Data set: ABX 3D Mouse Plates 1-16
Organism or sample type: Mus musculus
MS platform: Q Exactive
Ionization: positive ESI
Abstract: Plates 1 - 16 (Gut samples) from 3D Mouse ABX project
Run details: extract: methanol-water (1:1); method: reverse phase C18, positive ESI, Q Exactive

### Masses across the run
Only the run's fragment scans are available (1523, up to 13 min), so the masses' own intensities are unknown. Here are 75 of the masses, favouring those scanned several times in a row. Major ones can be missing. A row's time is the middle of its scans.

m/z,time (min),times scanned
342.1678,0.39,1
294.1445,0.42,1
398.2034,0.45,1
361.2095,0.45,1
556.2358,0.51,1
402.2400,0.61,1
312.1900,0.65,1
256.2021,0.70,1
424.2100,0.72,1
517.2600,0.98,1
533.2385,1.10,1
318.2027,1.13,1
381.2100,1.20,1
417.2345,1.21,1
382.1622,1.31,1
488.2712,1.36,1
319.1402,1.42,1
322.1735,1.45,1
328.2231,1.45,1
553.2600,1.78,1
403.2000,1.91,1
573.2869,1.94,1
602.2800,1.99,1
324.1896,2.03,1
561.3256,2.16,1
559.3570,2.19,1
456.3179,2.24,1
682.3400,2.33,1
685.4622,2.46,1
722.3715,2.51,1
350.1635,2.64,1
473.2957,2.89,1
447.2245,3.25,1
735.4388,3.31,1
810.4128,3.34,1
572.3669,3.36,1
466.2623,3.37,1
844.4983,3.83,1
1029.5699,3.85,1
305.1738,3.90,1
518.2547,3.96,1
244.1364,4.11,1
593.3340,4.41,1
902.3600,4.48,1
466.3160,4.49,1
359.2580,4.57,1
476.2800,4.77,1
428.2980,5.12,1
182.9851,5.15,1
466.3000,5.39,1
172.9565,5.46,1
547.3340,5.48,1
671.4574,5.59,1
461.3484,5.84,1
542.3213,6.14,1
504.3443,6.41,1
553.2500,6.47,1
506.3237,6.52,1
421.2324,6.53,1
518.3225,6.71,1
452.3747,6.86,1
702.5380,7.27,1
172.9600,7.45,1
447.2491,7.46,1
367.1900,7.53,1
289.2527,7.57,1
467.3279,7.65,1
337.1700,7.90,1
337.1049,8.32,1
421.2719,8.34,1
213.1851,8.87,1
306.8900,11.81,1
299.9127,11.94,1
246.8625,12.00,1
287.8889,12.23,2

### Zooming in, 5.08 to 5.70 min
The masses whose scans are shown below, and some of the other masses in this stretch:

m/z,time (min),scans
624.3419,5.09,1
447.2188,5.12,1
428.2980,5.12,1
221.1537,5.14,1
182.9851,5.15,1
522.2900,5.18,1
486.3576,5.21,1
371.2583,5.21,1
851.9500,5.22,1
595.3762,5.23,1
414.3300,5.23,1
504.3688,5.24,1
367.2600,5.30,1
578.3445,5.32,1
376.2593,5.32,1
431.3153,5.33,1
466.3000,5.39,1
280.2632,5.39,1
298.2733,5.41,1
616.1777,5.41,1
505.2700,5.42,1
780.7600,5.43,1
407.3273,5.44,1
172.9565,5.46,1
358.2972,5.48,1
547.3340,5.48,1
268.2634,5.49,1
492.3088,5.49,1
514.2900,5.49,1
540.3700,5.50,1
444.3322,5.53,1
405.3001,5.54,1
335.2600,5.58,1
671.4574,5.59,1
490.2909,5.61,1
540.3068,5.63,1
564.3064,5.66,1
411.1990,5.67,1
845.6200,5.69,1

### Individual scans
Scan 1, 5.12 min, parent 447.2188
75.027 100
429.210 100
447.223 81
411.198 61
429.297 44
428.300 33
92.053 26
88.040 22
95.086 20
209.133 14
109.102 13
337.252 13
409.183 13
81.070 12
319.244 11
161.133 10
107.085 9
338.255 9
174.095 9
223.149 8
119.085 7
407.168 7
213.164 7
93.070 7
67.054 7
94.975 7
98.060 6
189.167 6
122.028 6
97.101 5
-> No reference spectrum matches. No confident formula. Precursor loses H2O to 429.210, 2 H2O to 411.198. Small ions: 161.133 C12H17+, 119.085 C9H11+, 109.102 C8H13+, 107.085 C8H11+, 98.060 C5H8NO+, 97.101 C7H13+, 95.086 C7H11+, 93.070 C7H9+, 88.040 C3H6NO2+, 81.070 C6H9+, 67.054 C5H7+.

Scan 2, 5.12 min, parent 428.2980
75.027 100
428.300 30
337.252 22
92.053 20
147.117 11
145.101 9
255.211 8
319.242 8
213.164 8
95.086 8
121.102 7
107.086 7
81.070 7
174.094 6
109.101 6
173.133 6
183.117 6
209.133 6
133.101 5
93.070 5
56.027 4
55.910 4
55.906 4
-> Ion formula probably C27H42NOS+.
Ranked candidates for C27H45NO3S [M+H-2H2O]+:
- CSCCNC(=O)CCC(C)C1CCC2C3C=CC4CC(O)CCC4(C)C3CC(O)C12C (in silico) 0.19
- something else 0.81
Annotated peaks:
- 75.027 C3H7S+
- 81.070 C6H9+
- 92.053 C3H10NS+
- 93.070 C7H9+
- 95.086 C7H11+
- 107.086 C8H11+
- 109.101 C8H13+
- 121.102 C9H13+
- 133.101 C10H13+
- 145.101 C11H13+
- 147.117 C11H15+
- 173.133 C13H17+
- 183.117 C14H15+
- 209.133 C16H17+
- 213.164 C16H21+
- 255.211 C19H27+ (C8H15NOS lost)
- 319.242 C24H31+
- 337.252 C24H33O+ (C3H9NS lost)
- 428.300 C27H42NOS+ (precursor)

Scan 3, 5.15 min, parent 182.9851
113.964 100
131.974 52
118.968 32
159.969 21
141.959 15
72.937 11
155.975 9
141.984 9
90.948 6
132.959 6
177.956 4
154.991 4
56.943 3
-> Likely inorganic or metal-containing ion.

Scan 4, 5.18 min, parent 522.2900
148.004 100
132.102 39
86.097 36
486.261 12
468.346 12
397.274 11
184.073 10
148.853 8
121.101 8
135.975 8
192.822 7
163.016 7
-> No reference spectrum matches. No confident formula. Small ions: 132.102 C6H14NO2+, 121.101 C9H13+, 86.097 C5H12N+.

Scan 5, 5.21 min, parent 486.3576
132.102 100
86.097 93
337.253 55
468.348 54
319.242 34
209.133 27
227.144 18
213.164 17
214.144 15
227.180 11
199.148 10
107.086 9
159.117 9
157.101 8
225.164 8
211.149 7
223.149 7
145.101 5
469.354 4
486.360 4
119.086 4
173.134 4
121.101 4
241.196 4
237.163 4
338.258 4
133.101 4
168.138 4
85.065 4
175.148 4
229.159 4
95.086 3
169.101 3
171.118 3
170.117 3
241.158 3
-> Likely Leucocholic acid, CC(C)CC(NC(=O)CCC(C)C1CCC2C3C(O)CC4CC(O)CCC4(C)C3CC(O)C12C)C(=O)O or a close isomer (C30H51NO6, [M+H-2H2O]+). Class: Steroids and steroid derivatives.
Ranked candidates for C30H51NO6 [M+H-2H2O]+:
- Leucocholic acid, CC(C)CC(NC(=O)CCC(C)C1CCC2C3C(O)CC4CC(O)CCC4(C)C3CC(O)C12C)C(=O)O 0.47
- Ile-CA, CCC(C)C(NC(=O)CCC(C)C1CCC2C3C(O)CC4CC(O)CCC4(C)C3CC(O)C12C)C(=O)O 0.21
- something else 0.32
Annotated peaks:
- 86.097 C5H12N+
- 107.086 C8H11+
- 119.086 C9H11+
- 132.102 C6H14NO2+
- 145.101 C11H13+
- 157.101 C12H13+
- 159.117 C12H15+
- 173.134 C13H17+
- 199.148 C15H19+
- 209.133 C16H17+
- 211.149 C16H19+
- 213.164 C16H21+
- 214.144 C11H20NO3+
- 223.149 C17H19+
- 225.164 C17H21+
- 227.144 C16H19O+
- 227.180 C17H23+
- 337.253 C24H33O+ (C6H15NO3 lost)
- 468.348 C30H46NO3+ (H2O lost)
- 486.360 C30H48NO4+ (precursor)

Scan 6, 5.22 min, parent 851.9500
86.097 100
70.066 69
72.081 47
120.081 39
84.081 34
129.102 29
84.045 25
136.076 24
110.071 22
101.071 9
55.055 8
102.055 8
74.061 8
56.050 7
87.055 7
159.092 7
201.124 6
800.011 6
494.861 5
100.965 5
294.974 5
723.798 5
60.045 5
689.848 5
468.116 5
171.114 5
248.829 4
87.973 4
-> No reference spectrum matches. No confident formula. Small ions: 159.092 C10H11N2+, 136.076 C8H10NO+, 120.081 C8H10N+, 110.071 C5H8N3+, 102.055 C4H8NO2+, 101.071 C4H9N2O+, 87.055 C3H7N2O+, 86.097 C5H12N+, 84.081 C5H10N+, 84.045 C4H6NO+, 74.061 C3H8NO+, 72.081 C4H10N+, 70.066 C4H8N+, 56.050 C3H6N+, 55.055 C4H7+.

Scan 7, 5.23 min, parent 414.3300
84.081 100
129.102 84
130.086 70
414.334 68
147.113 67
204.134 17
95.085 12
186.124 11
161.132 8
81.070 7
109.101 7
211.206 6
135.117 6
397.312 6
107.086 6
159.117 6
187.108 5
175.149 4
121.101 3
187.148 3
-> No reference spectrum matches. No confident formula. Small ions: 161.132 C12H17+, 159.117 C12H15+, 147.113 C6H15N2O2+, 135.117 C10H15+, 130.086 C6H12NO2+, 109.101 C8H13+, 107.086 C8H11+, 95.085 C7H11+, 84.081 C5H10N+, 81.070 C6H9+.

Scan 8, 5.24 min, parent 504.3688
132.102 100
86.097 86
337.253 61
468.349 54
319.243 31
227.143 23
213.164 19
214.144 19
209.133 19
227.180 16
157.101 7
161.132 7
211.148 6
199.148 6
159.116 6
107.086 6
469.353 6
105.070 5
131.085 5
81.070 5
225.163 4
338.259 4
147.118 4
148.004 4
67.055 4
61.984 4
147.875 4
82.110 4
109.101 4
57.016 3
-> Appears at about the same time as scan 5, and together they fit one molecule, C30H51NO6, as [M+H-2H2O]+ there and [M+H-H2O]+ here. Likely Leucocholic acid, CC(C)CC(NC(=O)CCC(C)C1CCC2C3C(O)CC4CC(O)CCC4(C)C3CC(O)C12C)C(=O)O or a close isomer (C30H51NO6, [M+H-H2O]+). Class: Steroids and steroid derivatives.
Annotated peaks:
- 81.070 C6H9+
- 86.097 C5H12N+
- 105.070 C8H9+
- 107.086 C8H11+
- 131.085 C10H11+
- 132.102 C6H14NO2+
- 147.118 C11H15+
- 157.101 C12H13+
- 159.116 C12H15+
- 161.132 C12H17+
- 199.148 C15H19+
- 209.133 C16H17+
- 211.148 C16H19+
- 213.164 C16H21+
- 214.144 C11H20NO3+
- 225.163 C17H21+
- 227.143 C16H19O+
- 227.180 C17H23+
- 468.349 C30H46NO3+ (2 H2O lost)

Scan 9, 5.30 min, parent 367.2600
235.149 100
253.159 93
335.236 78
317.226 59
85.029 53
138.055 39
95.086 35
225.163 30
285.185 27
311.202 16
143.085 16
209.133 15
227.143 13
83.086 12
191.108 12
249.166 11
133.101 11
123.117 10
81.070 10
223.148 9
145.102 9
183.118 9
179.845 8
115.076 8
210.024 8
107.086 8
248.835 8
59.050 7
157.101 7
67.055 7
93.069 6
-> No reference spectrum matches. No confident formula. Small ions: 157.101 C12H13+, 145.102 C11H13+, 143.085 C11H11+, 138.055 C7H8NO2+, 133.101 C10H13+, 123.117 C9H15+, 115.076 C6H11O2+, 107.086 C8H11+, 95.086 C7H11+, 93.069 C7H9+, 85.029 C4H5O2+, 83.086 C6H11+, 81.070 C6H9+, 67.055 C5H7+, 59.050 C3H7O+.

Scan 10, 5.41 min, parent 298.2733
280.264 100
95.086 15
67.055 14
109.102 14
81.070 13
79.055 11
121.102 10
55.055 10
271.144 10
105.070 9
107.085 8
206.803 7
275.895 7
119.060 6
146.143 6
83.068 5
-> The ion is C18H36NO2+.
Ranked candidates for C18H35NO2 [M+H]+:
- Lepadin D, CCCC(O)CCCCC1CCCC2NC(C)C(O)CC12 0.11
- 18-aminooctadec-9-enoic acid, NCCCCCCCCC=CCCCCCCCC(=O)O 0.06
- Cassine, CC(=O)CCCCCCCCCCC1CCC(O)C(C)N1 0.04
- something else 0.79
Annotated peaks:
- 55.055 C4H7+
- 67.055 C5H7+
- 79.055 C6H7+
- 81.070 C6H9+
- 95.086 C7H11+
- 105.070 C8H9+
- 107.085 C8H11+
- 109.102 C8H13+ (C10H23NO2 lost)
- 121.102 C9H13+
- 280.264 C18H34NO+ (H2O lost)

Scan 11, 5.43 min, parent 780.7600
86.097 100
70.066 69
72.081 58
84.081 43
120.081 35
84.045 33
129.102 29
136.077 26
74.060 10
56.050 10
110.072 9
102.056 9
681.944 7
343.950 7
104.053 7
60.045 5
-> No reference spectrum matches. No confident formula. Small ions: 136.077 C8H10NO+, 120.081 C8H10N+, 110.072 C5H8N3+, 102.056 C4H8NO2+, 86.097 C5H12N+, 84.081 C5H10N+, 84.045 C4H6NO+, 74.060 C3H8NO+, 72.081 C4H10N+, 70.066 C4H8N+, 60.045 C2H6NO+, 56.050 C3H6N+.

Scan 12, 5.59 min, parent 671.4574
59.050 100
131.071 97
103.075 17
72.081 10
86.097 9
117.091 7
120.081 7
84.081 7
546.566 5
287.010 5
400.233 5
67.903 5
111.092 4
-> Ion formula probably C33H67O13+. Another ion of the same compound would help confirm this.
Annotated peaks:
- 59.050 C3H7O+
- 103.075 C5H11O2+
- 117.091 C6H13O2+
- 131.071 C6H11O3+

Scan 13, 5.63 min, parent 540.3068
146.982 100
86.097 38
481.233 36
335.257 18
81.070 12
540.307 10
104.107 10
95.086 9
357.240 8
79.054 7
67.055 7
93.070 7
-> A weak lead: LPC 18:3, C26H48NO7P, [M+Na]+.
Annotated peaks:
- 67.055 C5H7+
- 79.054 C6H7+
- 81.070 C6H9+
- 86.097 C5H12N+
- 93.070 C7H9+
- 95.086 C7H11+
- 104.107 C5H14NO+
- 146.982 C2H5NaO4P+
- 481.233 C23H39NaO7P+ (C3H9N lost)
- 540.307 C26H48NNaO7P+ (precursor)

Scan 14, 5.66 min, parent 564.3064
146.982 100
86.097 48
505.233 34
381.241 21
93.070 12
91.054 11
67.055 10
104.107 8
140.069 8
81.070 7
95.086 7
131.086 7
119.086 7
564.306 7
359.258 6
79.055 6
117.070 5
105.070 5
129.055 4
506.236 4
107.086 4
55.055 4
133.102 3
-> Probably LPC 20:5, C28H48NO7P, as [M+Na]+.
Annotated peaks:
- 67.055 C5H7+
- 79.055 C6H7+
- 81.070 C6H9+
- 86.097 C5H12N+
- 91.054 C7H7+
- 93.070 C7H9+
- 95.086 C7H11+
- 104.107 C5H14NO+
- 105.070 C8H9+
- 117.070 C9H9+
- 119.086 C9H11+
- 129.055 C6H9O3+
- 131.086 C10H11+
- 140.069 C5H11NNaO2+
- 146.982 C2H5NaO4P+
- 359.258 C23H35O3+
- 505.233 C25H39NaO7P+ (C3H9N lost)
- 564.306 C28H48NNaO7P+ (precursor)

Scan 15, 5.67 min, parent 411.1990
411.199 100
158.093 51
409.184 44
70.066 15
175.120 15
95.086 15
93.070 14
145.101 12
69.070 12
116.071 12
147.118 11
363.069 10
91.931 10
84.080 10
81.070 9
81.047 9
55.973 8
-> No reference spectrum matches. No confident formula. Small ions: 147.118 C11H15+, 145.101 C11H13+, 116.071 C5H10NO2+, 95.086 C7H11+, 93.070 C7H9+, 84.080 C5H10N+, 81.070 C6H9+, 70.066 C4H8N+, 69.070 C5H9+.

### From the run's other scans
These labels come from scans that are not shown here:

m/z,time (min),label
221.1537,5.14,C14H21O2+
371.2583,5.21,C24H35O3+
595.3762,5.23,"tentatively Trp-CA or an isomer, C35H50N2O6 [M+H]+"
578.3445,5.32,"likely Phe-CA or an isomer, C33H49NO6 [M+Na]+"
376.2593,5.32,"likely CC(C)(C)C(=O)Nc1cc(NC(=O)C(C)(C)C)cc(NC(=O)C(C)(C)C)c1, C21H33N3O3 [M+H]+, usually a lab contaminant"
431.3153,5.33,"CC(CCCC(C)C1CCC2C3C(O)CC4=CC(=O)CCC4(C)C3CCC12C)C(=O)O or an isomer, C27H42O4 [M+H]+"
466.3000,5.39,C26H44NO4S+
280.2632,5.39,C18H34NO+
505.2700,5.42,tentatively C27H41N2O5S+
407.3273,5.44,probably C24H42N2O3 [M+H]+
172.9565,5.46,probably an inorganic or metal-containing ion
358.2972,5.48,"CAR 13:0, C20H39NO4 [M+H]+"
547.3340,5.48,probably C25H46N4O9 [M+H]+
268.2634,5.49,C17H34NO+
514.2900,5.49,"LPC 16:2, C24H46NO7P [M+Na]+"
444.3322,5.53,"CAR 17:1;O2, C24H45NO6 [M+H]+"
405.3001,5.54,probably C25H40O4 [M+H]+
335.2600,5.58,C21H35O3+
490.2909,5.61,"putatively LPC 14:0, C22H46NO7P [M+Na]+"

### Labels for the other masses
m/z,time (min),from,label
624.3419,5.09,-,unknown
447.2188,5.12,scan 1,unknown
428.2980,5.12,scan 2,tentatively C27H42NOS+
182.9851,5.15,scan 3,probably an inorganic or metal-containing ion
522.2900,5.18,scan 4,unknown
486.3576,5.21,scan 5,"likely Leucocholic acid or an isomer, C30H51NO6 [M+H-2H2O]+"
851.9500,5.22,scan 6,unknown
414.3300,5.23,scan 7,unknown
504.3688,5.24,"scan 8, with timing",probably [M+H-H2O]+ of the molecule that gives 486.3576 (likely Leucocholic acid or an isomer)
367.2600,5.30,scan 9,unknown
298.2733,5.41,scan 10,C18H36NO2+
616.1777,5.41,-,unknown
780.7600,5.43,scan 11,unknown
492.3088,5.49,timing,probably [M+H]+ of the molecule that gives 514.2900 (LPC 16:2)
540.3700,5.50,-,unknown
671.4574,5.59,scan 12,tentatively C33H67O13+
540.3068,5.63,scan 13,"tentatively LPC 18:3, C26H48NO7P [M+Na]+"
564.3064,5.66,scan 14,"likely LPC 20:5, C28H48NO7P [M+Na]+"
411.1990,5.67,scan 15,unknown
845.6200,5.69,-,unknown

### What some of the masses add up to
- At 5.21 min, 2 masses probably come from one molecule, likely Leucocholic acid or an isomer (C30H51NO6): 486.3576 [M+H-2H2O]+ and 504.3688 [M+H-H2O]+.
- At 5.49 min, 2 masses probably come from one molecule, LPC 16:2 (C24H46NO7P): 514.2900 [M+Na]+ and 492.3088 [M+H]+.